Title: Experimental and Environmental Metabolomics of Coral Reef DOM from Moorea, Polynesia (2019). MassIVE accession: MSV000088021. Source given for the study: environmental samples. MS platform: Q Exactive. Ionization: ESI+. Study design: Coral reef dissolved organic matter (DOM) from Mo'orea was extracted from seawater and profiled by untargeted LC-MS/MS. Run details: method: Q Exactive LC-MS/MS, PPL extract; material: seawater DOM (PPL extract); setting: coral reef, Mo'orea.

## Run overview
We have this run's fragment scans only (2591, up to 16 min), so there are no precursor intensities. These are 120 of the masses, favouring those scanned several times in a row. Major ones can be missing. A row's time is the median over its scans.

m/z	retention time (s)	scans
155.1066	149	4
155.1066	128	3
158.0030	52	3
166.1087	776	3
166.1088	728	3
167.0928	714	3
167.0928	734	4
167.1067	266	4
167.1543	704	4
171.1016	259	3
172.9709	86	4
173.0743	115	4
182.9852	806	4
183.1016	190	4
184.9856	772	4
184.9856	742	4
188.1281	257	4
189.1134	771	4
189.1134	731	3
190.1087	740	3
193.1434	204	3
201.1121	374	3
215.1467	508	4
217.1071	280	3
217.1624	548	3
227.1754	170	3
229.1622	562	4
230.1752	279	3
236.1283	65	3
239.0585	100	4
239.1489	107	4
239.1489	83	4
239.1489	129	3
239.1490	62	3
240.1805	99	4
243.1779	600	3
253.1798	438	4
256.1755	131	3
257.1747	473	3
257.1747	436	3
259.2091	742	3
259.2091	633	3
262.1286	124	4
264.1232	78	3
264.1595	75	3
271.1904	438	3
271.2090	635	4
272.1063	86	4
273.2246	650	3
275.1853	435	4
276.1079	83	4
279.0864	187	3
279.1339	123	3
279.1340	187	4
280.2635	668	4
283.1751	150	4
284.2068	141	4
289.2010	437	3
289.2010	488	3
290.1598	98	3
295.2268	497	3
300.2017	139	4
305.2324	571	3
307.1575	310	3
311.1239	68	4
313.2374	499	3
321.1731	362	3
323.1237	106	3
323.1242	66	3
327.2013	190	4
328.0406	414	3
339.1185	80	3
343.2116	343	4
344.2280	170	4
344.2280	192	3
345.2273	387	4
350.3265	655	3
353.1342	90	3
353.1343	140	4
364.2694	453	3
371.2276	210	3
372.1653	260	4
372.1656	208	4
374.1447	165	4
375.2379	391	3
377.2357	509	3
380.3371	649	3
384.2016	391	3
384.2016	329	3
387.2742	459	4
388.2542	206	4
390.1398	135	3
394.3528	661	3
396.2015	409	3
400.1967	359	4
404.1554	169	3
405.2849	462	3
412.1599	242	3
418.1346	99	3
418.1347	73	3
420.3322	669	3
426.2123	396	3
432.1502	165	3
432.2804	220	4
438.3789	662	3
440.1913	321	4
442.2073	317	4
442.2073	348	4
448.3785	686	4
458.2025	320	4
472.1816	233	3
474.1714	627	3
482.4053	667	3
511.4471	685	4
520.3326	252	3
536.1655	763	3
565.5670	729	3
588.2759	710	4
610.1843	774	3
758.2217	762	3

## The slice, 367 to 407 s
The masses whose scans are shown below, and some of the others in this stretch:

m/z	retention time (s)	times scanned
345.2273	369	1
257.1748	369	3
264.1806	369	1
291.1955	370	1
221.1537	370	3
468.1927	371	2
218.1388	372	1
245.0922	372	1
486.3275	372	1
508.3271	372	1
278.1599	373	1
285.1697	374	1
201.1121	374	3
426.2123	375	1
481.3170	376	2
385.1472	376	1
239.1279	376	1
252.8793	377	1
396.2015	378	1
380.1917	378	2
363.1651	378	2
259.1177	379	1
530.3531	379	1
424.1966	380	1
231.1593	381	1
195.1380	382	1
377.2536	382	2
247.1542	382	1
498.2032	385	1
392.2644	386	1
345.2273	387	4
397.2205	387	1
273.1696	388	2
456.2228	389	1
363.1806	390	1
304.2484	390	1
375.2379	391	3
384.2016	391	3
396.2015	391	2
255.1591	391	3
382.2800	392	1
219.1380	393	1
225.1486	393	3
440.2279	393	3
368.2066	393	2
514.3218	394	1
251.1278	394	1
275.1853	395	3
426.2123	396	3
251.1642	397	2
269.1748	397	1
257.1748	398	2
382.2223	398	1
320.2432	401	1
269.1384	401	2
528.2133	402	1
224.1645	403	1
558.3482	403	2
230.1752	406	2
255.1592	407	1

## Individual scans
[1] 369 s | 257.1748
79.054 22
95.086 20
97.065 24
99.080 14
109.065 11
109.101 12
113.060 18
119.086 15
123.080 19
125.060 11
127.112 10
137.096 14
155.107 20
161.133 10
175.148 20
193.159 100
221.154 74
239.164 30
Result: Ion formula C14H25O4+; adduct and structure open.
Peaks:
239.164 = C14H23O3+ loss of H2O
221.154 = C14H21O2+ loss of 2 H2O
193.159 = C13H21O+ loss of CH2O2 + H2O
175.148 = C13H19+
161.133 = C12H17+
155.107 = C9H15O2+ loss of C5H10O2
137.096 = C9H13O+ loss of C5H12O3
127.112 = C8H15O+ loss of C6H10O3
125.060 = C7H9O2+ loss of C7H16O2
123.080 = C8H11O+ loss of C6H14O3
119.086 = C9H11+
113.060 = C6H9O2+ loss of C8H16O2
109.101 = C8H13+ loss of C6H12O4
109.065 = C7H9O+ loss of C7H16O3
99.080 = C6H11O+ loss of C8H14O3
97.065 = C6H9O+ loss of C8H16O3
95.086 = C7H11+ loss of C7H14O4
79.054 = C6H7+ loss of C8H18O4

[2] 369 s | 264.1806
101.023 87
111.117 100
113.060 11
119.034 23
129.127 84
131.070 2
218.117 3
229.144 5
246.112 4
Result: Ion C12H26NO5+, likely [M+NH4]+ of C12H22O5; structure open.
Peaks:
229.144 = C12H21O4+ loss of H2O + NH3
129.127 = C8H17O+ loss of C4H9NO4
119.034 = C4H7O4+ loss of C8H19NO
113.060 = C6H9O2+
111.117 = C8H15+ loss of C4H11NO5
101.023 = C4H5O3+
Candidates for C12H22O5 [M+NH4]+, with the chance of each:
O=C(O)CCC(=O)OCCCCCCCCO (in silico) 0.13
4-(4-hydroxyoctoxy)-4-oxobutanoic acid, CCCCC(O)CCCOC(=O)CCC(=O)O 0.05
other 0.82

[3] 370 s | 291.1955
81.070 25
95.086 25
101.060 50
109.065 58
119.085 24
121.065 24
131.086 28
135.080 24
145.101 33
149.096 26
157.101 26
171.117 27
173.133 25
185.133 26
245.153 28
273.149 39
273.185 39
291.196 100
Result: Ion formula C18H27O3+; adduct and structure open.
Peaks:
291.196 = precursor
273.185 = C18H25O2+ loss of H2O
245.153 = C16H21O2+ loss of C2H6O
185.133 = C14H17+ loss of C4H10O3
173.133 = C13H17+ loss of C5H10O3
171.117 = C13H15+ loss of C5H12O3
157.101 = C12H13+ loss of C6H14O3
149.096 = C10H13O+ loss of C8H14O2
145.101 = C11H13+ loss of C7H14O3
135.080 = C9H11O+ loss of C9H16O2
131.086 = C10H11+ loss of C8H16O3
121.065 = C8H9O+ loss of C10H18O2
119.085 = C9H11+ loss of C9H16O3
109.065 = C7H9O+ loss of C11H18O2
101.060 = C5H9O2+ loss of C13H18O
95.086 = C7H11+ loss of C11H16O3
81.070 = C6H9+

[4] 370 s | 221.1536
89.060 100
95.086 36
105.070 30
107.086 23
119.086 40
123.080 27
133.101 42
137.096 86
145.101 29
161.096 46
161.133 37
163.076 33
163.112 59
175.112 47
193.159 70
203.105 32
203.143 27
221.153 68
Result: Ion formula C14H21O2+; adduct and structure open.
Peaks:
221.153 = precursor
203.143 = C14H19O+ loss of H2O
193.159 = C13H21O+ loss of CO
175.112 = C12H15O+ loss of C2H6O
163.112 = C11H15O+ loss of C3H6O
163.076 = C10H11O2+ loss of C4H10
161.133 = C12H17+ loss of C2H4O2
161.096 = C11H13O+ loss of C3H8O
145.101 = C11H13+ loss of C3H8O2
137.096 = C9H13O+ loss of C5H8O
133.101 = C10H13+ loss of C4H8O2
123.080 = C8H11O+ loss of C6H10O
119.086 = C9H11+ loss of C5H10O2
107.086 = C8H11+ loss of C6H10O2
105.070 = C8H9+ loss of C6H12O2
95.086 = C7H11+ loss of C7H10O2

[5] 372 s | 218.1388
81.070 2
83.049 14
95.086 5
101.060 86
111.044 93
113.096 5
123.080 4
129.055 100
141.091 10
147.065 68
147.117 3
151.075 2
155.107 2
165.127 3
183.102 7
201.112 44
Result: Ion formula C10H20NO4+; adduct and structure open.
Peaks:
201.112 = C10H17O4+ loss of NH3
183.102 = C10H15O3+ loss of H2O + NH3
147.065 = C6H11O4+ loss of C4H9N
141.091 = C8H13O2+ loss of C2H7NO2
129.055 = C6H9O3+ loss of C4H11NO
123.080 = C8H11O+
113.096 = C7H13O+ loss of C3H7NO3
111.044 = C6H7O2+
101.060 = C5H9O2+ loss of C5H11NO2
95.086 = C7H11+ loss of C3H9NO4
83.049 = C5H7O+ loss of C5H13NO3

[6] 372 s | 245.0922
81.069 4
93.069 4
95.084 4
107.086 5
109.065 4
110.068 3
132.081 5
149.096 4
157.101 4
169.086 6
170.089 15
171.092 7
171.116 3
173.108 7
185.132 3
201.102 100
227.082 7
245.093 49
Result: Ion C13H13N2O3+, likely [M+H]+ of C13H12N2O3; structure open.
Peaks:
245.093 = precursor
227.082 = C13H11N2O2+ loss of H2O
201.102 = C12H13N2O+ loss of CO2
173.108 = C11H13N2+ loss of C2O3
132.081 = C9H10N+ loss of C4H3NO3

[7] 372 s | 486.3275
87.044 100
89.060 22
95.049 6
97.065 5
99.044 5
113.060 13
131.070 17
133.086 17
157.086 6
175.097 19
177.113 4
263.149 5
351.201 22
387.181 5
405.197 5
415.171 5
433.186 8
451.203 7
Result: Ion C22H48NO10+, likely [M+NH4]+ of C22H44O10; structure open.
Peaks:
263.149 = C12H23O6+
177.113 = C8H17O4+
175.097 = C8H15O4+
157.086 = C8H13O3+
133.086 = C6H13O3+
131.070 = C6H11O3+
113.060 = C6H9O2+
99.044 = C5H7O2+
97.065 = C6H9O+
95.049 = C6H7O+
89.060 = C4H9O2+
87.044 = C4H7O2+

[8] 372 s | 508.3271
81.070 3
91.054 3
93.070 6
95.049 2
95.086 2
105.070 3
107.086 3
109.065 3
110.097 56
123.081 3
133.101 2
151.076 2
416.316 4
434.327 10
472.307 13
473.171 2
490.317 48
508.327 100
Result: Ion formula C28H46NO7+; adduct and structure open.
Peaks:
508.327 = precursor
490.317 = C28H44NO6+ loss of H2O
472.307 = C28H42NO5+ loss of 2 H2O
434.327 = C26H44NO4+ loss of C2H2O3
416.316 = C26H42NO3+ loss of C2H4O4
123.081 = C8H11O+
110.097 = C7H12N+
109.065 = C7H9O+
107.086 = C8H11+
105.070 = C8H9+
95.086 = C7H11+
93.070 = C7H9+
91.054 = C7H7+
81.070 = C6H9+

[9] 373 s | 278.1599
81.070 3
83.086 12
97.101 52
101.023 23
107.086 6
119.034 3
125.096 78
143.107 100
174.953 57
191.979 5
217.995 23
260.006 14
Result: Ion formula C12H24NO6+; adduct and structure open. This ion alone may not settle the call.
Peaks:
143.107 = C8H15O2+ loss of C4H9NO4
125.096 = C8H13O+ loss of C4H11NO5
107.086 = C8H11+
101.023 = C4H5O3+ loss of C8H19NO3
97.101 = C7H13+ loss of C5H11NO6
83.086 = C6H11+ loss of C6H13NO6

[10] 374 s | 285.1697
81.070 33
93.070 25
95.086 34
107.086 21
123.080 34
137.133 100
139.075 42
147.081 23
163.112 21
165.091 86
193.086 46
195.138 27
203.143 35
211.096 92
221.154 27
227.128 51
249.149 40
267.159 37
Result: Ion C15H25O5+, likely [M+H]+ of C15H24O5; structure open.
Peaks:
267.159 = C15H23O4+ loss of H2O
249.149 = C15H21O3+ loss of 2 H2O
227.128 = C12H19O4+ loss of C3H6O
221.154 = C14H21O2+ loss of CH2O2 + H2O
211.096 = C11H15O4+ loss of C4H10O
203.143 = C14H19O+
195.138 = C12H19O2+ loss of C3H6O3
165.091 = C10H13O2+ loss of C5H12O3
163.112 = C11H15O+ loss of C4H10O4
147.081 = C10H11O+
139.075 = C8H11O2+ loss of C7H14O3
137.133 = C10H17+ loss of C5H8O5
123.080 = C8H11O+ loss of C7H14O4
107.086 = C8H11+ loss of C7H14O5
95.086 = C7H11+ loss of C8H14O5
93.070 = C7H9+ loss of C8H16O5
81.070 = C6H9+

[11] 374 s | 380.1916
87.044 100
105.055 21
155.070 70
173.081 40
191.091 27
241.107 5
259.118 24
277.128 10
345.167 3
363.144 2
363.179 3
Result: [M+NH4]+ of C16H26O9, probably CC(O)CC(=O)OC(C)CC(=O)OC(C)CC(=O)OC(C)CC(=O)O. Likely class: Carboxylic acids and derivatives.
Peaks:
277.128 = C12H21O7+ loss of C4H9NO2
259.118 = C12H19O6+ loss of C4H11NO3
191.091 = C8H15O5+ loss of C8H15NO4
173.081 = C8H13O4+
155.070 = C8H11O3+
105.055 = C4H9O3+
87.044 = C4H7O2+
Candidates for C16H26O9 [M+NH4]+, with the chance of each:
CC(O)CC(=O)OC(C)CC(=O)OC(C)CC(=O)OC(C)CC(=O)O 0.71
other 0.29

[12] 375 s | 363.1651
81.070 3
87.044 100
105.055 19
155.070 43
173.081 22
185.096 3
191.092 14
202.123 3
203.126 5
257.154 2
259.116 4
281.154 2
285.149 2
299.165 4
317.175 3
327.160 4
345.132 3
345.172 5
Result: Elutes with scan 11, and the two masses fit one molecule, C16H26O9, as [M+NH4]+ there and [M+H]+ here. So this ion is probably C16H27O9+.
Peaks:
191.092 = C8H15O5+ loss of C8H12O4
173.081 = C8H13O4+ loss of C8H14O5
155.070 = C8H11O3+
105.055 = C4H9O3+
87.044 = C4H7O2+
Candidates for C16H26O9 [M+H]+, with the chance of each:
CC(O)CC(=O)OC(C)CC(=O)OC(C)CC(=O)OC(C)CC(=O)O 0.50
other 0.50

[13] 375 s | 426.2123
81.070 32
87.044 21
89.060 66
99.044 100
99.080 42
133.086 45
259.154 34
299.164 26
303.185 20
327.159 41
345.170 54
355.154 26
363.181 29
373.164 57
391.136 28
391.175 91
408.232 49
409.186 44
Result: Ion C21H32NO8+, likely [M+NH4]+ of C21H28O8; structure open.
Peaks:
409.186 = C21H29O8+ loss of NH3
391.175 = C21H27O7+ loss of H2O + NH3
373.164 = C21H25O6+ loss of 2 H2O + NH3
363.181 = C20H27O6+ loss of CH5NO2
355.154 = C21H23O5+
345.170 = C20H25O5+
327.159 = C20H23O4+
299.164 = C19H23O3+
259.154 = C13H23O5+ loss of C8H9NO3
133.086 = C6H13O3+
99.080 = C6H11O+
99.044 = C5H7O2+
89.060 = C4H9O2+
87.044 = C4H7O2+
81.070 = C6H9+

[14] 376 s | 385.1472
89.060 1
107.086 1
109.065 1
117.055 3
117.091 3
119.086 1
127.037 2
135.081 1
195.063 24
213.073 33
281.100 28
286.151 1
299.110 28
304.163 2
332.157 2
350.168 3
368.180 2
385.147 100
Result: Elutes with scan 11, and the two masses fit one molecule, C16H26O9, as [M+NH4]+ there and [M+Na]+ here. That would make the ion C16H26NaO9+.
Peaks:
385.147 = precursor
299.110 = C12H20NaO7+ loss of C4H6O2
281.100 = C12H18NaO6+ loss of C4H8O3
213.073 = C8H14NaO5+ loss of C8H12O4
195.063 = C8H12NaO4+ loss of C8H14O5
127.037 = C4H8NaO3+
117.091 = C6H13O2+
117.055 = C5H9O3+
109.065 = C7H9O+
Candidates for C16H26O9 [M+Na]+, with the chance of each:
CC(O)CC(=O)OC(C)CC(=O)OC(C)CC(=O)OC(C)CC(=O)O 0.46
CCC(O)C(=O)OC(CC)C(=O)OC(CC)C(=O)OC(CC)C(=O)O 0.04
other 0.50

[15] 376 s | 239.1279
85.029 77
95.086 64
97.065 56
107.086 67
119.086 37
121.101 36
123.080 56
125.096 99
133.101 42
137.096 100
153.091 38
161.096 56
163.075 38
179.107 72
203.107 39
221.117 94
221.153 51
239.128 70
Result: Ion C13H19O4+, likely [M+H]+ of C13H18O4; structure open.
Peaks:
239.128 = precursor
221.117 = C13H17O3+ loss of H2O
203.107 = C13H15O2+ loss of 2 H2O
179.107 = C11H15O2+ loss of C2H4O2
163.075 = C10H11O2+ loss of C3H8O2
161.096 = C11H13O+ loss of C2H6O3
153.091 = C9H13O2+ loss of C4H6O2
137.096 = C9H13O+ loss of C4H6O3
133.101 = C10H13+ loss of C3H6O4
125.096 = C8H13O+ loss of C5H6O3
123.080 = C8H11O+ loss of C5H8O3
121.101 = C9H13+ loss of C4H6O4
119.086 = C9H11+ loss of C4H8O4
107.086 = C8H11+ loss of C5H8O4
97.065 = C6H9O+ loss of C7H10O3
95.086 = C7H11+ loss of C6H8O4
85.029 = C4H5O2+ loss of C9H14O2

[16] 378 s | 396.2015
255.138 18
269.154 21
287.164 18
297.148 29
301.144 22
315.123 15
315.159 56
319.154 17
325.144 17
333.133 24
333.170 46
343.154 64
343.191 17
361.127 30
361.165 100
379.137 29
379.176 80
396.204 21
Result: Ion C20H30NO7+, likely [M+NH4]+ of C20H26O7; structure open.
Peaks:
396.204 = precursor
379.176 = C20H27O7+ loss of NH3
361.165 = C20H25O6+ loss of H2O + NH3
343.154 = C20H23O5+ loss of 2 H2O + NH3
333.170 = C19H25O5+ loss of CH5NO2
333.133 = C18H21O6+
325.144 = C20H21O4+
319.154 = C18H23O5+ loss of C2H7NO2
315.159 = C19H23O4+
315.123 = C18H19O5+
301.144 = C18H21O4+
297.148 = C19H21O3+
287.164 = C18H23O3+ loss of C2H7NO4
269.154 = C18H21O2+
255.138 = C17H19O2+

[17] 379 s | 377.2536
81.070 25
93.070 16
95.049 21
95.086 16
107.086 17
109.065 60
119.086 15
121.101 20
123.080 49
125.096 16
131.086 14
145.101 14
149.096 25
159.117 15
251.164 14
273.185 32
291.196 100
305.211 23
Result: Ion C19H37O7+, likely [M+H]+ of C19H36O7; structure open.
Peaks:
305.211 = C19H29O3+
291.196 = C18H27O3+
273.185 = C18H25O2+
159.117 = C12H15+
149.096 = C10H13O+
145.101 = C11H13+
131.086 = C10H11+
125.096 = C8H13O+
123.080 = C8H11O+
121.101 = C9H13+
119.086 = C9H11+
109.065 = C7H9O+
107.086 = C8H11+
95.086 = C7H11+
95.049 = C6H7O+
93.070 = C7H9+
81.070 = C6H9+

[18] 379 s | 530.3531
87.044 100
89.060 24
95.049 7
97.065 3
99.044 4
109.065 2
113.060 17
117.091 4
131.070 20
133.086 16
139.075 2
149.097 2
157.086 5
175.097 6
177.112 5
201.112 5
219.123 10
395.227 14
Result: Ion C24H52NO11+, likely [M+NH4]+ of C24H48O11; structure open.
Peaks:
219.123 = C10H19O5+
201.112 = C10H17O4+
177.112 = C8H17O4+
175.097 = C8H15O4+
157.086 = C8H13O3+
133.086 = C6H13O3+
131.070 = C6H11O3+
113.060 = C6H9O2+
99.044 = C5H7O2+
95.049 = C6H7O+
89.060 = C4H9O2+
87.044 = C4H7O2+

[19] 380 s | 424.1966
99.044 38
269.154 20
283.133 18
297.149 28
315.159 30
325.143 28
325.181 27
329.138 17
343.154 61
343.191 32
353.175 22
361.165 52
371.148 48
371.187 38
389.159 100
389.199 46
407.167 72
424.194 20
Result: Ion C21H30NO8+, likely [M+NH4]+ of C21H26O8; structure open.
Peaks:
424.194 = precursor
389.159 = C21H25O7+ loss of H2O + NH3
371.148 = C21H23O6+ loss of 2 H2O + NH3
361.165 = C20H25O6+ loss of CH5NO2
343.154 = C20H23O5+
329.138 = C19H21O5+
325.143 = C20H21O4+
315.159 = C19H23O4+ loss of C2H7NO4
297.149 = C19H21O3+
283.133 = C18H19O3+
269.154 = C18H21O2+ loss of C3H9NO6
99.044 = C5H7O2+

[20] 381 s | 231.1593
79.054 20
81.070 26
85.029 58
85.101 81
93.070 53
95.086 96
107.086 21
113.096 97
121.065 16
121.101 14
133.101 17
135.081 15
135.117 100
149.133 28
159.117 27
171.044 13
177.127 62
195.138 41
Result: Ion C12H23O4+, likely [M+H]+ of C12H22O4; structure open.
Peaks:
195.138 = C12H19O2+ loss of 2 H2O
177.127 = C12H17O+ loss of 3 H2O
159.117 = C12H15+
149.133 = C11H17+
135.117 = C10H15+
135.081 = C9H11O+
133.101 = C10H13+
121.101 = C9H13+
121.065 = C8H9O+
113.096 = C7H13O+ loss of C5H10O3
107.086 = C8H11+
95.086 = C7H11+ loss of C5H12O4
93.070 = C7H9+
85.101 = C6H13+ loss of C6H10O4
85.029 = C4H5O2+ loss of C8H18O2
81.070 = C6H9+ loss of C6H14O4
79.054 = C6H7+

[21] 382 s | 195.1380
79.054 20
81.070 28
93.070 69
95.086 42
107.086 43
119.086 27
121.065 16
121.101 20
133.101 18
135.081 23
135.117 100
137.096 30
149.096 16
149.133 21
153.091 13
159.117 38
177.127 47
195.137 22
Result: Comes out with scan 20, and the two masses fit one molecule, C12H22O4, as [M+H]+ there and [M+H-2H2O]+ here. So this ion is probably C12H19O2+.
Peaks:
195.137 = precursor
177.127 = C12H17O+ loss of H2O
159.117 = C12H15+ loss of 2 H2O
153.091 = C9H13O2+ loss of C3H6
149.133 = C11H17+ loss of CH2O2
149.096 = C10H13O+ loss of C2H6O
137.096 = C9H13O+ loss of C3H6O
135.117 = C10H15+ loss of C2H4O2
135.081 = C9H11O+ loss of C3H8O
133.101 = C10H13+ loss of C2H6O2
121.101 = C9H13+ loss of C3H6O2
121.065 = C8H9O+ loss of C4H10O
119.086 = C9H11+ loss of C3H8O2
107.086 = C8H11+ loss of C4H8O2
95.086 = C7H11+ loss of C5H8O2
93.070 = C7H9+ loss of C5H10O2
81.070 = C6H9+ loss of C6H10O2
79.054 = C6H7+ loss of C6H12O2

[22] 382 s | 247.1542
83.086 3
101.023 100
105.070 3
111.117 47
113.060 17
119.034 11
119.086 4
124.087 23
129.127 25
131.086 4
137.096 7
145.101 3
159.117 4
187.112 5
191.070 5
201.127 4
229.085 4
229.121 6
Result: Ion C12H23O5+, likely [M+H]+ of C12H22O5; structure open.
Peaks:
137.096 = C9H13O+
129.127 = C8H17O+ loss of C4H6O4
119.034 = C4H7O4+ loss of C8H16O
113.060 = C6H9O2+ loss of C6H14O3
111.117 = C8H15+ loss of C4H8O5
101.023 = C4H5O3+ loss of C8H18O2

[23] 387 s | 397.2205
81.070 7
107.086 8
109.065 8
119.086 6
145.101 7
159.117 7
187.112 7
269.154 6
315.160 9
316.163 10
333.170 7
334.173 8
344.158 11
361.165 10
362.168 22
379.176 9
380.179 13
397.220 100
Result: Fragments with one fitting formula: 159.117 C12H15+, 145.101 C11H13+, 119.086 C9H11+, 109.065 C7H9O+, 107.086 C8H11+, 81.070 C6H9+.

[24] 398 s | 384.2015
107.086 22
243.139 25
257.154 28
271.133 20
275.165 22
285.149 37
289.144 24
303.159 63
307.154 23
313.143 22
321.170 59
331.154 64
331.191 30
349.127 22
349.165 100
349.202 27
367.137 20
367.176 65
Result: Ion C19H30NO7+, likely [M+NH4]+ of C19H26O7; structure open.
Peaks:
367.176 = C19H27O7+ loss of NH3
349.165 = C19H25O6+ loss of H2O + NH3
331.154 = C19H23O5+ loss of 2 H2O + NH3
321.170 = C18H25O5+ loss of CH5NO2
313.143 = C19H21O4+
307.154 = C17H23O5+ loss of C2H7NO2
303.159 = C18H23O4+
289.144 = C17H21O4+
285.149 = C18H21O3+
275.165 = C17H23O3+ loss of C2H7NO4
271.133 = C17H19O3+
257.154 = C17H21O2+
243.139 = C16H19O2+
107.086 = C8H11+

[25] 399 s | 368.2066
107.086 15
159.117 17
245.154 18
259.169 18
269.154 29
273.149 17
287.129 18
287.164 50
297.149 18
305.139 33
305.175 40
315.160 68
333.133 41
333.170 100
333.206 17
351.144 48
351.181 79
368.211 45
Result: Ion C19H30NO6+, likely [M+NH4]+ of C19H26O6; structure open.
Peaks:
351.181 = C19H27O6+ loss of NH3
333.170 = C19H25O5+ loss of H2O + NH3
315.160 = C19H23O4+ loss of 2 H2O + NH3
305.175 = C18H25O4+ loss of CH5NO2
305.139 = C17H21O5+
297.149 = C19H21O3+
287.164 = C18H23O3+
287.129 = C17H19O4+
273.149 = C17H21O3+
269.154 = C18H21O2+
259.169 = C17H23O2+ loss of C2H7NO4
245.154 = C16H21O2+ loss of C3H9NO4
159.117 = C12H15+
107.086 = C8H11+

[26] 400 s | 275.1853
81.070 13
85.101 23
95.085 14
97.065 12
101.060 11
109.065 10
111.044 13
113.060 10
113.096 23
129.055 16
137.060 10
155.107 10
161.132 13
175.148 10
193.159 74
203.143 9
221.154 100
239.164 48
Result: Ion C14H27O5+, likely [M+H]+ of C14H26O5; structure open.
Peaks:
239.164 = C14H23O3+ loss of 2 H2O
221.154 = C14H21O2+ loss of 3 H2O
203.143 = C14H19O+
193.159 = C13H21O+
175.148 = C13H19+
161.132 = C12H17+
155.107 = C9H15O2+ loss of C5H12O3
137.060 = C8H9O2+
129.055 = C6H9O3+ loss of C8H18O2
113.096 = C7H13O+ loss of C7H14O4
113.060 = C6H9O2+ loss of C8H18O3
111.044 = C6H7O2+
109.065 = C7H9O+
101.060 = C5H9O2+ loss of C9H18O3
97.065 = C6H9O+ loss of C8H18O4
95.085 = C7H11+ loss of C7H16O5
85.101 = C6H13+ loss of C8H14O5
81.070 = C6H9+ loss of C8H18O5

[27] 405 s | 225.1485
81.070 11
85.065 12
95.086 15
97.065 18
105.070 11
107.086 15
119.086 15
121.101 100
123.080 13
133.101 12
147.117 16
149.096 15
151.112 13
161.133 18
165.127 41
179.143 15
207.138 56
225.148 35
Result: Ion formula C13H21O3+; adduct and structure open.
Peaks:
225.148 = precursor
207.138 = C13H19O2+ loss of H2O
179.143 = C12H19O+ loss of CH2O2
165.127 = C11H17O+ loss of C2H4O2
161.133 = C12H17+ loss of CH2O2 + H2O
151.112 = C10H15O+ loss of C3H6O2
149.096 = C10H13O+ loss of C3H8O2
147.117 = C11H15+ loss of C2H6O3
133.101 = C10H13+ loss of C3H8O3
123.080 = C8H11O+ loss of C5H10O2
121.101 = C9H13+ loss of C4H8O3
119.086 = C9H11+ loss of C4H10O3
107.086 = C8H11+ loss of C5H10O3
105.070 = C8H9+ loss of C5H12O3
97.065 = C6H9O+ loss of C7H12O2
95.086 = C7H11+ loss of C6H10O3
85.065 = C5H9O+ loss of C8H12O2
81.070 = C6H9+ loss of C7H12O3

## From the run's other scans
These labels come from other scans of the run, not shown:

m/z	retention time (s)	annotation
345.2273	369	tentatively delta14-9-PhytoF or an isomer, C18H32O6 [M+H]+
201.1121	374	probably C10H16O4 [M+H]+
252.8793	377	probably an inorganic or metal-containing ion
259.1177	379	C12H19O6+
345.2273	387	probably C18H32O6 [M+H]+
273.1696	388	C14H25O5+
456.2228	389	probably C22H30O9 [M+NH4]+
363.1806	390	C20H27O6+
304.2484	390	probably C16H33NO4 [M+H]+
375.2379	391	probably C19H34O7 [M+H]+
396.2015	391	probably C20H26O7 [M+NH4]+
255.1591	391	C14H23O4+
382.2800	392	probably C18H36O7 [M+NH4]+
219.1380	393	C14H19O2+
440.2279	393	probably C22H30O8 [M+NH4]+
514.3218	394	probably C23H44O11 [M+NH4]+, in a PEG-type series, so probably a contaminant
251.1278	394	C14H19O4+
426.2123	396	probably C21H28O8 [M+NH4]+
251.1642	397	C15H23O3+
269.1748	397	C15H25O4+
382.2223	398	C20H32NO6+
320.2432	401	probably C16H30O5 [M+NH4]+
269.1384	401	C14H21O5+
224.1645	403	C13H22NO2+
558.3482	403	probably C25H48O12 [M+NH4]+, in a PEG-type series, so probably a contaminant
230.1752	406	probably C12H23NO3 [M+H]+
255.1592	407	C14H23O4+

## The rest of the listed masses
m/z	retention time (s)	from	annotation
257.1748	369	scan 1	C14H25O4+
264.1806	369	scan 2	probably C12H22O5 [M+NH4]+
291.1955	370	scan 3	C18H27O3+
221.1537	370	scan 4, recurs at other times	C14H21O2+ (perhaps background, or a peak's tail)
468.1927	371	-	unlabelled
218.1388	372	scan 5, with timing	probably [M+NH4]+ of the molecule that gives 201.1121 (C10H16O4)
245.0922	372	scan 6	probably C13H12N2O3 [M+H]+
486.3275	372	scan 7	probably C22H44O10 [M+NH4]+
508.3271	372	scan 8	C28H46NO7+
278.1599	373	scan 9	probably C12H24NO6+
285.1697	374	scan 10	probably C15H24O5 [M+H]+
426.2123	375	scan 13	probably C21H28O8 [M+NH4]+
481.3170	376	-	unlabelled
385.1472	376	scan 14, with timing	probably [M+Na]+ of the molecule that gives 380.1917 (C16H26O9)
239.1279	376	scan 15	probably C13H18O4 [M+H]+
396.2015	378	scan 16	probably C20H26O7 [M+NH4]+
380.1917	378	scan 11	likely CC(O)CC(=O)OC(C)CC(=O)OC(C)CC(=O)OC(C)CC(=O)O, C16H26O9 [M+NH4]+
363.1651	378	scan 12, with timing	probably [M+H]+ of the molecule that gives 380.1917 (C16H26O9)
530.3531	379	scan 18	probably C24H48O11 [M+NH4]+
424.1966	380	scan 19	probably C21H26O8 [M+NH4]+
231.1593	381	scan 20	probably C12H22O4 [M+H]+
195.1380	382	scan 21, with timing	probably [M+H-2H2O]+ of the molecule that gives 231.1593 (C12H22O4)
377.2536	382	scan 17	probably C19H36O7 [M+H]+
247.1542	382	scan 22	probably C12H22O5 [M+H]+
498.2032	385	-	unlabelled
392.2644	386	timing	probably [M+NH4]+ of the molecule that gives 375.2379 (C19H34O7)
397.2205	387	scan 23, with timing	probably [M+Na]+ of the molecule that gives 375.2379 (C19H34O7)
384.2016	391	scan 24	probably C19H26O7 [M+NH4]+
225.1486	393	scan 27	C13H21O3+
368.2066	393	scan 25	probably C19H26O6 [M+NH4]+
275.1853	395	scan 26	probably C14H26O5 [M+H]+
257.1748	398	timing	probably [M+H-H2O]+ of the molecule that gives 275.1853 (C14H26O5)
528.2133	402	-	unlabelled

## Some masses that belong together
- At 374 s, 2 masses probably come from one molecule, C10H16O4: 201.1121 [M+H]+ and 218.1388 [M+NH4]+.
- At 378 s, 3 masses probably come from one molecule, likely CC(O)CC(=O)OC(C)CC(=O)OC(C)CC(=O)OC(C)CC(=O)O (C16H26O9): 380.1917 [M+NH4]+, 363.1651 [M+H]+ and 385.1472 [M+Na]+.
- At 381 s, 2 masses probably come from one molecule, C12H22O4: 231.1593 [M+H]+ and 195.1380 [M+H-2H2O]+.
- At 391 s, 3 masses probably come from one molecule, C19H34O7: 375.2379 [M+H]+, 397.2205 [M+Na]+ and 392.2644 [M+NH4]+.
- At 395 s, 2 masses probably come from one molecule, C14H26O5: 275.1853 [M+H]+ and 257.1748 [M+H-H2O]+.